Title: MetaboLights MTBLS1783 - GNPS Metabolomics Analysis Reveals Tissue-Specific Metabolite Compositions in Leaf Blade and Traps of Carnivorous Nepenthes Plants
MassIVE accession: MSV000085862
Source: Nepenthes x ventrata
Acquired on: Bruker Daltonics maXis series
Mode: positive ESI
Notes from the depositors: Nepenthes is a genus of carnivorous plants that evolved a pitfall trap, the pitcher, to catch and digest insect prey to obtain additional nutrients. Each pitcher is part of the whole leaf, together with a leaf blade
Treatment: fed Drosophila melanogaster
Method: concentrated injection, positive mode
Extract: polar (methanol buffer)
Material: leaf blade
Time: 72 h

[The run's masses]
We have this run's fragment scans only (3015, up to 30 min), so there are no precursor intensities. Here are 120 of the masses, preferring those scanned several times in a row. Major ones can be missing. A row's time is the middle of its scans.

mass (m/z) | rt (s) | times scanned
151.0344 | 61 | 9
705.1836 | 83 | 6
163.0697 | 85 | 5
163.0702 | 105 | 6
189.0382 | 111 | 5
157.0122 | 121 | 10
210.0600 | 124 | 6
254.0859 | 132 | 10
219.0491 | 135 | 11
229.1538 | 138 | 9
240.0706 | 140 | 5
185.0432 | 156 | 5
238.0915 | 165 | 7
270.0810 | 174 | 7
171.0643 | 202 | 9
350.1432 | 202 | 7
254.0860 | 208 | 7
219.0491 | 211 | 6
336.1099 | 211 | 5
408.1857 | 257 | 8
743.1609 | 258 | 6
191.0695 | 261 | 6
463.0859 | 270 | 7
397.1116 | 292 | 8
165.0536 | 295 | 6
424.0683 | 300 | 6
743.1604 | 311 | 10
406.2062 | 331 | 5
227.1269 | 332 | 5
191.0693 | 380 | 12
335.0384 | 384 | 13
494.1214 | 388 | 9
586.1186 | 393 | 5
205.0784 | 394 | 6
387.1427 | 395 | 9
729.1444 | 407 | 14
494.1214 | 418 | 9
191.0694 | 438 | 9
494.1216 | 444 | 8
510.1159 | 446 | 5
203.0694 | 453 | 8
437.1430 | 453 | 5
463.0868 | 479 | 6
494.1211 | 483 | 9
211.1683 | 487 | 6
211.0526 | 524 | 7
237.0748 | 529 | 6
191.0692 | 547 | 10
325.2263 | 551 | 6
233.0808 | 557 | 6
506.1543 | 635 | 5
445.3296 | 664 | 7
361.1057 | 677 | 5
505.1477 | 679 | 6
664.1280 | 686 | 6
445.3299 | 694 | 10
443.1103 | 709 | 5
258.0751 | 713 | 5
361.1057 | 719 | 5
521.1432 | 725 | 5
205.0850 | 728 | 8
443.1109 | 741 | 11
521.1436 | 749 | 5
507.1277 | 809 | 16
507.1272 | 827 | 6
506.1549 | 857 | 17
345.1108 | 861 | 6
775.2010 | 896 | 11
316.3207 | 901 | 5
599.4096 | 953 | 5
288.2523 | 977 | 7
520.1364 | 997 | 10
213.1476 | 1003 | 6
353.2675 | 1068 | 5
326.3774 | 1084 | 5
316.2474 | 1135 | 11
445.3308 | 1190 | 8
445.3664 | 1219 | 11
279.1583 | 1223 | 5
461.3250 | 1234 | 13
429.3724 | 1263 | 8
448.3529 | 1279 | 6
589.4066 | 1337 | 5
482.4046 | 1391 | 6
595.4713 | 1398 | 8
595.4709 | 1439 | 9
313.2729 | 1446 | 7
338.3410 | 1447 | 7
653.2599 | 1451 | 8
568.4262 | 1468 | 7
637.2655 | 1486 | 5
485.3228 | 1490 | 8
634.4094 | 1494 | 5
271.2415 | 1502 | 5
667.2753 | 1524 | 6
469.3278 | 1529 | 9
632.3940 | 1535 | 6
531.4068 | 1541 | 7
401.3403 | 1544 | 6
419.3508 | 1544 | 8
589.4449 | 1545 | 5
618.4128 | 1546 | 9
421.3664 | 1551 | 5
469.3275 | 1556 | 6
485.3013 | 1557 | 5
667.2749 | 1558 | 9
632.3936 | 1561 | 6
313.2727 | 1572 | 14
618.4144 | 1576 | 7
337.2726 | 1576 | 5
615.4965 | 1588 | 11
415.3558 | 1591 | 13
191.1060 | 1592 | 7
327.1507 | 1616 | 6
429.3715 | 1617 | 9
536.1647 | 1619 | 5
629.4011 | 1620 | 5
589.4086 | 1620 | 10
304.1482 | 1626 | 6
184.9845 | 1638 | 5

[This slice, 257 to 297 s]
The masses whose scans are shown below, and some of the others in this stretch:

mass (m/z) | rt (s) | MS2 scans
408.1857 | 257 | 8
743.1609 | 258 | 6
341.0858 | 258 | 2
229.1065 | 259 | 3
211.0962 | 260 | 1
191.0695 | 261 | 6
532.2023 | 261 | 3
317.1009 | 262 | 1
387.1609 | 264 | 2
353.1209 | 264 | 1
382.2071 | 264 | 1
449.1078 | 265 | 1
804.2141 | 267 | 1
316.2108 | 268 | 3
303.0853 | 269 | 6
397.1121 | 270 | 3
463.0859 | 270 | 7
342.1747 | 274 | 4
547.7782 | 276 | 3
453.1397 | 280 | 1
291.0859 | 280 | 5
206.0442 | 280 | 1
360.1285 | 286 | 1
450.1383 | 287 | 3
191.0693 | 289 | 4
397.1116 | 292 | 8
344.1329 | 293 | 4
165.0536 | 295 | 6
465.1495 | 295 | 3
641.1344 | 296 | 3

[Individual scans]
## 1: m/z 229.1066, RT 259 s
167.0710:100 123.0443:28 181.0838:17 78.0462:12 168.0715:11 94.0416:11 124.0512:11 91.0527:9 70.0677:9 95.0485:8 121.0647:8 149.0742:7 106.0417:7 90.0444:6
Likely formula C11H16O5 ([M+H]+, ion C11H17O5+).

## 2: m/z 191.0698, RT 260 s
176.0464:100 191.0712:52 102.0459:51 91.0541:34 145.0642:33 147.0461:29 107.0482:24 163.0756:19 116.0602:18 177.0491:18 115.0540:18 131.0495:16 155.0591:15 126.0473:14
Likely formula C11H10O3 ([M+H]+, ion C11H11O3+). Estimated probability 0.94.

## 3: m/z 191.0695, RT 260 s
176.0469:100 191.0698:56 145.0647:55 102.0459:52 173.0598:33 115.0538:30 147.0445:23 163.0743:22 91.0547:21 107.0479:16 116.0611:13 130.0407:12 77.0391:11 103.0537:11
Composition C11H11O3+; not identified further. Estimated probability 1.00.

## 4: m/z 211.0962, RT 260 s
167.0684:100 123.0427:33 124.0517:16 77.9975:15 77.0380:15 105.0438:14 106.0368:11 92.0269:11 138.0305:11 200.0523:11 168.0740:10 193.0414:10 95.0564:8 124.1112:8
Composition C11H15O4+; not identified further. A better scan would help confirm this. Some main peaks are unassigned, so the spectrum may be mixed.

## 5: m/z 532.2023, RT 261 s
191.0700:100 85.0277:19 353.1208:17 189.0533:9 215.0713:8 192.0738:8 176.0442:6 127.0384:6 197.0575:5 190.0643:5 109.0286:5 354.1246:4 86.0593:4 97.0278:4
Likely formula C23H30O13 ([M+NH4]+, ion C23H34NO13+). Estimated probability 0.91.

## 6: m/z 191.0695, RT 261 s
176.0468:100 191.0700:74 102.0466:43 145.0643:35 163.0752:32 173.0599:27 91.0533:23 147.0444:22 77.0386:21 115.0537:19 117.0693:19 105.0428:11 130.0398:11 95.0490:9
Composition C11H11O3+; not identified further. Estimated probability 1.00.

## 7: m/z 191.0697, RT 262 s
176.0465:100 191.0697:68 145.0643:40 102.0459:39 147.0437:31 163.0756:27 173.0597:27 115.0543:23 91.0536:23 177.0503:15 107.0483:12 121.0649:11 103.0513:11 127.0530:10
Composition C11H11O3+; not identified further. Estimated probability 1.00.

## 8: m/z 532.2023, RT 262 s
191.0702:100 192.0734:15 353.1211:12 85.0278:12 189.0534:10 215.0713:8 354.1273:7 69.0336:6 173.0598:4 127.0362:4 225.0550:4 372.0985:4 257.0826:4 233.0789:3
Likely formula C23H30O13 ([M+NH4]+, ion C23H34NO13+). Estimated probability 0.91.

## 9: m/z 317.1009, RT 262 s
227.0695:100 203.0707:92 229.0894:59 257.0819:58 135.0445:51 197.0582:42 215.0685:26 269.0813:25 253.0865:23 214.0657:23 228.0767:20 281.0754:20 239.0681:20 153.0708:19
Composition C17H17O6+; not identified further. A better scan would help confirm this.

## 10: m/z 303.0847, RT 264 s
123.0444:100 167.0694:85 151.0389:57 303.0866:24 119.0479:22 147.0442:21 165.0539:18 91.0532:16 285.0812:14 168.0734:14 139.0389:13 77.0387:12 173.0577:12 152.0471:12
Composition C16H15O6+; not identified further. Estimated probability 0.99.
Possible structures for C16H14O6 [M+H]+ (probability):
sappanone B, O=C1c2ccc(O)cc2OCC1(O)Cc1ccc(O)c(O)c1: 0.05
Peltogynan-4-alpha-ol, Oc1ccc2c(c1)OC1c3cc(O)c(O)cc3COC1C2O: 0.05
not listed: 0.90

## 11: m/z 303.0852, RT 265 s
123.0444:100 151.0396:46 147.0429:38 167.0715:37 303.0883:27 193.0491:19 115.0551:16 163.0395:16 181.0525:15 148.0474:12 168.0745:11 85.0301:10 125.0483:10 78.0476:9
Composition C16H15O6+; not identified further. Estimated probability 0.99.
Possible structures for C16H14O6 [M+H]+ (probability):
O=CC1Cc2c(O)cc(O)cc2OC1c1ccc(O)c(O)c1: 0.10
Peltogynan-4-alpha-ol, Oc1ccc2c(c1)OC1c3cc(O)c(O)cc3COC1C2O: 0.08
Mopanan-4alpha-ol, Oc1ccc2c(c1)OC1c3ccc(O)c(O)c3COC1C2O: 0.04
not listed: 0.78

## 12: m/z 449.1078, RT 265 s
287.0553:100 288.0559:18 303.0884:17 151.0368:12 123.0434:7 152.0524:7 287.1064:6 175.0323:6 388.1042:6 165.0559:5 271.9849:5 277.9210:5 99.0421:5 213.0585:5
Composition C21H21O11+; not identified further. Estimated probability 0.99.

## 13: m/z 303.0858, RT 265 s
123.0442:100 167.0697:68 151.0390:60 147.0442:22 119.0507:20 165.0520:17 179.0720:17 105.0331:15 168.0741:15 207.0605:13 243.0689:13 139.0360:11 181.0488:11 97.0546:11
Composition C16H15O6+; not identified further. Estimated probability 0.99.

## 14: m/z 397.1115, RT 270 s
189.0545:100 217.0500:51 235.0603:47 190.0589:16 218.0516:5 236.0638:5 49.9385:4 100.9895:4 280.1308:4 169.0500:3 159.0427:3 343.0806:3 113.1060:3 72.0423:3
Likely formula C18H20O10 ([M+H]+, ion C18H21O10+). Estimated probability 0.93.
Possible structures for C18H20O10 [M+H]+ (probability):
Cc1c(CC(=O)O)c(=O)oc2cc(OC3OC(CO)C(O)C(O)C3O)ccc12 (in silico): 0.05
Cc1c(CC(=O)OC2OC(CO)C(O)C(O)C2O)c(=O)oc2cc(O)ccc12 (in silico): 0.05
not listed: 0.90

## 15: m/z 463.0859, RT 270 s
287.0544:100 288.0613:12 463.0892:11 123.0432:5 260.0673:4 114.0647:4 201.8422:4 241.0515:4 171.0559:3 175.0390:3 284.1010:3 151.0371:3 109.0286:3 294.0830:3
Composition C21H19O12+; not identified further. Estimated probability 0.98.
Possible structures (probability):
O=C(O)C1OC(Oc2cc(O)c3cc(O)c(-c4ccc(O)c(O)c4)[o+]c3c2)C(O)C(O)C1O as [M]+: 0.25
O=C(O)C1OC(Oc2cc3c(O)cc(O)cc3[o+]c2-c2ccc(O)c(O)c2)C(O)C(O)C1O as [M]+: 0.23
Scutellarein-7-glucuronide, O=C(O)C1OC(Oc2cc3oc(-c4ccc(O)cc4)cc(=O)c3c(O)c2O)C(O)C(O)C1O as [M+H]+: 0.03
O=C(O)C1OC(Oc2cc(-c3[o+]c4cc(O)cc(O)c4cc3O)ccc2O)C(O)C(O)C1O as [M]+: 0.03
not listed: 0.46

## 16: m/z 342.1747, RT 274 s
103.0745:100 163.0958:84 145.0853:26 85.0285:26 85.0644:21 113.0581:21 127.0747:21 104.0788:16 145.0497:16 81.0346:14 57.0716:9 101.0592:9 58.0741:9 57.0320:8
Likely formula C13H24O9 ([M+NH4]+, ion C13H28NO9+). Estimated probability 0.96. Class: Fatty Acyls.

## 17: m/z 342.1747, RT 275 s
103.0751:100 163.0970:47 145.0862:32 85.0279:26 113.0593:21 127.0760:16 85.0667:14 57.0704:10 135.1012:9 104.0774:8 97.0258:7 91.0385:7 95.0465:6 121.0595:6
Likely formula C13H24O9 ([M+NH4]+, ion C13H28NO9+). Estimated probability 0.95.

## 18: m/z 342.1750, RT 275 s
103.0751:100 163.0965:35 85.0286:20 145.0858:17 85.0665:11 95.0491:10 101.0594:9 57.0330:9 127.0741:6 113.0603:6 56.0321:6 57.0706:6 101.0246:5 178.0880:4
Likely formula C13H24O9 ([M+NH4]+, ion C13H28NO9+). Estimated probability 0.96.

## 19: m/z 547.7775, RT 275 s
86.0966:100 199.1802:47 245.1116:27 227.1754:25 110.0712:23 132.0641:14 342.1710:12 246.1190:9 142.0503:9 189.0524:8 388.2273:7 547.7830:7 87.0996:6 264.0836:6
Small ions: 110.0712 C5H8N3+, 86.0966 C5H12N+. Often a marker: 110.0712 (histidine immonium), 86.0966 (leucine or isoleucine immonium); isomers are possible.

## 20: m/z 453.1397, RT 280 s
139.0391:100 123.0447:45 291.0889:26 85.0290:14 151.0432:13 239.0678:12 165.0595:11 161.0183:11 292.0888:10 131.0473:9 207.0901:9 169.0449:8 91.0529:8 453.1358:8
Likely formula C21H24O11 ([M+H]+, ion C21H25O11+). A better scan would help confirm this. Estimated probability 0.73.
Possible structures for C21H24O11 [M+H]+ (probability):
Catechin 3-O-glucose, OCC1OC(OC2Cc3c(O)cc(O)cc3OC2c2ccc(O)c(O)c2)C(O)C(O)C1O: 0.16
Catechin-5-O-glucoside, OCC1OC(Oc2cc(O)cc3c2CC(O)C(c2ccc(O)c(O)c2)O3)C(O)C(O)C1O: 0.14
Catechin 7-O-glucopyranoside, OCC1OC(Oc2cc(O)c3c(c2)OC(c2ccc(O)c(O)c2)C(O)C3)C(O)C(O)C1O: 0.08
OCC1OC(CO)(OC2Cc3c(O)cc(O)cc3OC2c2ccc(O)c(O)c2)C(O)C1O: 0.07
Catechin 3'-glucoside, OCC1OC(Oc2cc(C3Oc4cc(O)cc(O)c4CC3O)ccc2O)C(O)C(O)C1O: 0.04
not listed: 0.51

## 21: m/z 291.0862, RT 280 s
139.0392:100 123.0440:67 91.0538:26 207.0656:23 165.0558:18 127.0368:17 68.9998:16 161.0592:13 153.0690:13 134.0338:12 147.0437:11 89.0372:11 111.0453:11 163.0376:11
Composition C15H15O6+; not identified further. Estimated probability 0.98.
Possible structures for C15H14O6 [M+H]+ (probability):
epicatechin, Oc1cc(O)c2c(c1)OC(c1ccc(O)c(O)c1)C(O)C2: 0.34
3`,4,4`,5,7-Pentahydroxyflavan, Oc1cc(O)c2c(c1)OC(c1ccc(O)c(O)c1)CC2O: 0.05
not listed: 0.61

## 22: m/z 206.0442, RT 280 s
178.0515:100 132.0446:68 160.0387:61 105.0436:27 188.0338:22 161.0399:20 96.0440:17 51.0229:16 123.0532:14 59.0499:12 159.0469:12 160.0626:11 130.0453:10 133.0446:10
Likely formula C10H7NO4 ([M+H]+, ion C10H8NO4+).

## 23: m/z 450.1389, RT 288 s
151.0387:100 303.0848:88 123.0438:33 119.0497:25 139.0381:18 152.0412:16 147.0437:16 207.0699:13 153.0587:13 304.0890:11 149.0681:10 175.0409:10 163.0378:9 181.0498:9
Best ion formula, uncertain: C21H24NO10+. Estimated probability 0.52.
Possible structures for C21H23NO10 [M+H]+ (probability):
O=C(O)CCC(NCc1c(O)cc(O)c2c1OC(c1ccc(O)c(O)c1)C(O)C2)C(=O)O (in silico): 0.14
not listed: 0.86

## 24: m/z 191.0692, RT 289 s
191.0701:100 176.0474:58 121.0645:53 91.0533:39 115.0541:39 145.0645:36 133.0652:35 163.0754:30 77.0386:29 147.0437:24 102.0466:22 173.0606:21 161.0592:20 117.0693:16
Likely formula C11H10O3 ([M+H]+, ion C11H11O3+). Estimated probability 0.92.

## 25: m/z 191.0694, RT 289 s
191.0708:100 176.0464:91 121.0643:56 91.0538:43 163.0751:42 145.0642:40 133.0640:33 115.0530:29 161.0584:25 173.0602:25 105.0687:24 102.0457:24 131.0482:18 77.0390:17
Composition C11H11O3+; not identified further. Estimated probability 1.00.

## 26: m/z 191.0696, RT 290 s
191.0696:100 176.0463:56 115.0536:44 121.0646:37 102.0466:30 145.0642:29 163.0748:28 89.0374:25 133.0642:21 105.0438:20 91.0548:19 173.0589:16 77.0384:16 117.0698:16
Composition C11H11O3+; not identified further. Estimated probability 1.00.

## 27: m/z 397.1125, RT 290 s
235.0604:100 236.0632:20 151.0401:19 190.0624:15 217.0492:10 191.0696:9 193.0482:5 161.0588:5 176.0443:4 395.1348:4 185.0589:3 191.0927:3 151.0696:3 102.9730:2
Likely formula C18H20O10 ([M+H]+, ion C18H21O10+). Estimated probability 0.97.
Possible structures for C18H20O10 [M+H]+ (probability):
Cc1cc(OC2OC(CO)C(O)C(O)C2O)cc2oc(CC(=O)O)cc(=O)c12 (in silico): 0.09
Cc1cc(O)cc2oc(CC(=O)OC3OC(CO)C(O)C(O)C3O)cc(=O)c12 (in silico): 0.03
not listed: 0.88

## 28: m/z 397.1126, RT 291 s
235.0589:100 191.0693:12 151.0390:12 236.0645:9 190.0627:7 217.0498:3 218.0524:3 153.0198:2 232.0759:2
Likely formula C18H20O10 ([M+H]+, ion C18H21O10+). Estimated probability 0.98.
Possible structures for C18H20O10 [M+H]+ (probability):
Cc1cc(OC2OC(CO)C(O)C(O)C2O)cc2oc(CC(=O)O)cc(=O)c12 (in silico): 0.09
Cc1cc(O)cc2oc(CC(=O)OC3OC(CO)C(O)C(O)C3O)cc(=O)c12 (in silico): 0.03
not listed: 0.88

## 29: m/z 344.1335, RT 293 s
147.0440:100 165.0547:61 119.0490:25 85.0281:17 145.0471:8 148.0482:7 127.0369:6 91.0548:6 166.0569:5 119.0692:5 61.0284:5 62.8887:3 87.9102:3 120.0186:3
Likely formula C15H18O8 ([M+NH4]+, ion C15H22NO8+). Estimated probability 0.96.

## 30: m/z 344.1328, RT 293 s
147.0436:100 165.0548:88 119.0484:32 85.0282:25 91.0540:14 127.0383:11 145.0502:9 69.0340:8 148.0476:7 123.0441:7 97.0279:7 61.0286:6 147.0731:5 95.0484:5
Likely formula C15H18O8 ([M+NH4]+, ion C15H22NO8+). Estimated probability 0.96.

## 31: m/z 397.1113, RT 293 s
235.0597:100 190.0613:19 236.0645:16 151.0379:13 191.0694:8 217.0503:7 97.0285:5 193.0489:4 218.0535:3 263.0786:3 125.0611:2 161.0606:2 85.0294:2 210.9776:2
Likely formula C18H20O10 ([M+H]+, ion C18H21O10+). Estimated probability 0.97.
Possible structures for C18H20O10 [M+H]+ (probability):
Cc1cc(OC2OC(CO)C(O)C(O)C2O)cc2oc(CC(=O)O)cc(=O)c12 (in silico): 0.09
Cc1cc(O)cc2oc(CC(=O)OC3OC(CO)C(O)C(O)C3O)cc(=O)c12 (in silico): 0.03
not listed: 0.88

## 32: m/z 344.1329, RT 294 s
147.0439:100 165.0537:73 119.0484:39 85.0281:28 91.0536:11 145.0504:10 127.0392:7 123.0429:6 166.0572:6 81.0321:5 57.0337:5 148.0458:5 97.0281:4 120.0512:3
Likely formula C15H18O8 ([M+NH4]+, ion C15H22NO8+). Estimated probability 0.96. Class: Organooxygen compounds.

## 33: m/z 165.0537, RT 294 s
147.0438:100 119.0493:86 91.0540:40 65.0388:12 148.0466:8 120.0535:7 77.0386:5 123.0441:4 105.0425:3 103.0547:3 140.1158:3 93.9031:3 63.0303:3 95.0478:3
Composition C9H9O3+; not identified further. Estimated probability 1.00.

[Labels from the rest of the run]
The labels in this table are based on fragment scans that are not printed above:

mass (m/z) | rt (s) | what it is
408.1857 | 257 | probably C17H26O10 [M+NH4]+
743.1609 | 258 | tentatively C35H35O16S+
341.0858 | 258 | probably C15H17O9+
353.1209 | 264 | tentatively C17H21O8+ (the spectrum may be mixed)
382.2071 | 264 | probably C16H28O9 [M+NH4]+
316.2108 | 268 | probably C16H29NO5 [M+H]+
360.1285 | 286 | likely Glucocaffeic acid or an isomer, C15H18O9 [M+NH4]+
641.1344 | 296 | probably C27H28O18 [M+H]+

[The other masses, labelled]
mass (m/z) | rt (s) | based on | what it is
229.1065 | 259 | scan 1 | probably C11H16O5 [M+H]+
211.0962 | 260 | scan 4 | probably C11H15O4+ (the spectrum may be mixed)
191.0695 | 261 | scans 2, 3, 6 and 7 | probably C11H10O3 [M+H]+
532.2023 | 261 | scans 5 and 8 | probably C23H30O13 [M+NH4]+
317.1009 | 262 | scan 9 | probably C17H17O6+
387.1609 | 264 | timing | probably [M+Na]+ of the molecule that gives 382.2071 (C16H28O9)
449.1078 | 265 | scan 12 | C21H21O11+
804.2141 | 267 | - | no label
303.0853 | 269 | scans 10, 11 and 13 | C16H15O6+
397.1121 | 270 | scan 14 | probably C18H20O10 [M+H]+
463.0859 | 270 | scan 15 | C21H19O12+
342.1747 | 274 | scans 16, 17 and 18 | probably C13H24O9 [M+NH4]+
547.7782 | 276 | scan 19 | no label
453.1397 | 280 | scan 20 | probably C21H24O11 [M+H]+
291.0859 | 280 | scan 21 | C15H15O6+
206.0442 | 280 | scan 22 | probably C10H7NO4 [M+H]+
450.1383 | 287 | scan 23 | tentatively C21H24NO10+
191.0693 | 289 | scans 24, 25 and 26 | probably C11H10O3 [M+H]+
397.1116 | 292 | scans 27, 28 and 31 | probably C18H20O10 [M+H]+
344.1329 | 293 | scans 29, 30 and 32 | probably C15H18O8 [M+NH4]+
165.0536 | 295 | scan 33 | C9H9O3+
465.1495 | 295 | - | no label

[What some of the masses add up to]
- At 264 s, 2 masses probably come from one molecule, C16H28O9: 382.2071 [M+NH4]+ and 387.1609 [M+Na]+.